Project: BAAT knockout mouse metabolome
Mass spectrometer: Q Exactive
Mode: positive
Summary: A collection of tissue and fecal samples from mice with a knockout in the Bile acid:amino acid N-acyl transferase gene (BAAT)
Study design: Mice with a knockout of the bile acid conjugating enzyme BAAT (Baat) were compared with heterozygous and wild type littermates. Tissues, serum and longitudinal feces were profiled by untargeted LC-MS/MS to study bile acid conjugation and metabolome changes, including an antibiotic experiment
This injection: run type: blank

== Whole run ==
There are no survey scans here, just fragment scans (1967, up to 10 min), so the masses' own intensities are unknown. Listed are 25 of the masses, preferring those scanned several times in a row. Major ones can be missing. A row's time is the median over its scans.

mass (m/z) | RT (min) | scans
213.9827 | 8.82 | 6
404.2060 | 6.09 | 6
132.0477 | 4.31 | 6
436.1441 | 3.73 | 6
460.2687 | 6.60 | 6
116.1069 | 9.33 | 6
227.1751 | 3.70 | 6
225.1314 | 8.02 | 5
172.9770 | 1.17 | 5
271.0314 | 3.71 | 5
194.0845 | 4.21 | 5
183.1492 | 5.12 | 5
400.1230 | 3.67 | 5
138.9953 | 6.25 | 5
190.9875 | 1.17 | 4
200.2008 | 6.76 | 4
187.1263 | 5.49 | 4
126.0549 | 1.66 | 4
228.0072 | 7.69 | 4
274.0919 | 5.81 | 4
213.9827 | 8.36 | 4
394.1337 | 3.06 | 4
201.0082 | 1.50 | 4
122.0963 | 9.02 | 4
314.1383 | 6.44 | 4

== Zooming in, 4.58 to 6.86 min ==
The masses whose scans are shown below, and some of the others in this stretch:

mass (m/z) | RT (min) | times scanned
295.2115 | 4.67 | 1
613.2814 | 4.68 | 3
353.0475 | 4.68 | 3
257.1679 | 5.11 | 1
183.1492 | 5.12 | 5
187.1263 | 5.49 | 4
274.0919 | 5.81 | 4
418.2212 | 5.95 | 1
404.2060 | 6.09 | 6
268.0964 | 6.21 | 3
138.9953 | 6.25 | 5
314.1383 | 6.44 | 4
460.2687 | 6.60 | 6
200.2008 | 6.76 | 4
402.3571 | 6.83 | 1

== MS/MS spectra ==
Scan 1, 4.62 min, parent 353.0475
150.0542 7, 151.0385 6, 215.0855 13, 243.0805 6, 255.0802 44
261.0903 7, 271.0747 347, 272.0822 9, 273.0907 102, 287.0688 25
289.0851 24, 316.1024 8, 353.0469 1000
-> Tentative composition C19H13O5S+.
Peak assignments: 353.0469 C19H13O5S+ precursor; 289.0851 C19H13O3+ (loss of O2S); 287.0688 C19H11O3+ (loss of H2O2S); 273.0907 C19H13O2+ (loss of SO3); 271.0747 C19H11O2+ (loss of H2O3S); 255.0802 C19H11O+ (loss of H2O4S)

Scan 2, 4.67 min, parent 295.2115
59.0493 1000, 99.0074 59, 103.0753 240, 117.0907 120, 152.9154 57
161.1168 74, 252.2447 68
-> Ion C14H31O6+, likely [M+H]+ of C14H30O6; structure open.
Peak assignments: 161.1168 C8H17O3+; 117.0907 C6H13O2+; 103.0753 C5H11O2+; 99.0074 C4H3O3+; 59.0493 C3H7O+
Possible structures for C14H30O6 [M+H]+ (probability): 8% COCCOCCCOCCCOCCOCCOC (in silico); 6% CC(O)COCC(C)OCCOC(C)COCC(C)O; 5% CC(O)COC(C)COCCOCC(C)OCC(C)O; 3% OCCCOCCCOCCCOCCOCCCO (in silico); 78% none of these

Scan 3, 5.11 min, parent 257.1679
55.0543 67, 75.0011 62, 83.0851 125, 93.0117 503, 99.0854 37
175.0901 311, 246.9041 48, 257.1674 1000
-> Ion C13H25N2OS+, likely [M+H]+ of C13H24N2OS; structure open.
Peak assignments: 257.1674 C13H25N2OS+ precursor; 175.0901 C7H15N2OS+ (loss of C6H10); 83.0851 C6H11+; 55.0543 C4H7+

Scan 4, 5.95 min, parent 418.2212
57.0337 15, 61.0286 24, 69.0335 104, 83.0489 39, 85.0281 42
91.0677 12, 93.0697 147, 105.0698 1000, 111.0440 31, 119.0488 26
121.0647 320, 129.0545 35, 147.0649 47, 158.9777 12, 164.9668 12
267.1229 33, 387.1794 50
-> Formula C23H28O6 ([M+NH4]+), rings plus double bonds: 10. No structure assigned.
Peak assignments: 387.1794 C22H27O6+ (loss of CH5N); 147.0649 C6H11O4+; 121.0647 C8H9O+; 105.0698 C8H9+; 93.0697 C7H9+; 85.0281 C4H5O2+; 69.0335 C4H5O+

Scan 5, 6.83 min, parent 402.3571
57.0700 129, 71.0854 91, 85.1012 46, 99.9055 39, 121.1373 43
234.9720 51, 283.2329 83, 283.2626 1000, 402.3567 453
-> The ion is C23H48NO4+.
Peak assignments: 402.3567 C23H48NO4+ precursor; 283.2626 C18H35O2+; 85.1012 C6H13+; 71.0854 C5H11+; 57.0700 C4H9+
Possible structures for C23H48NO4 [M]+ (probability): 37% 2-hexadecanoyloxyethyl-bis(2-hydroxyethyl)-methylazanium, CCCCCCCCCCCCCCCC(=O)OCC[N+](C)(CCO)CCO; 63% none of these

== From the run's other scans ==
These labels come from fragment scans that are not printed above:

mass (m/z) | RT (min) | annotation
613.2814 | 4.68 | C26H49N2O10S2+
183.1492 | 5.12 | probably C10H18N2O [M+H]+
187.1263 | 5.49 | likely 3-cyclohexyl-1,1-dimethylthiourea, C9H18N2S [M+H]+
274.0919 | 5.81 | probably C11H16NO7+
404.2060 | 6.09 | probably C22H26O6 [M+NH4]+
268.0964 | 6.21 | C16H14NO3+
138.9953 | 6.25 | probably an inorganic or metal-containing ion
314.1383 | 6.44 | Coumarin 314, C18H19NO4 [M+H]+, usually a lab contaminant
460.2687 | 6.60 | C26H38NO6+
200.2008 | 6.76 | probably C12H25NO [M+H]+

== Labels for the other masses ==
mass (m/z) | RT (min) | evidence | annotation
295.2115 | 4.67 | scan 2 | probably C14H30O6 [M+H]+
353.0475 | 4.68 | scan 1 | tentatively C19H13O5S+
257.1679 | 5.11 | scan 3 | probably C13H24N2OS [M+H]+
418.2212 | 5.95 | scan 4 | probably C23H28O6 [M+NH4]+
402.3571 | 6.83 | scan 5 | C23H48NO4+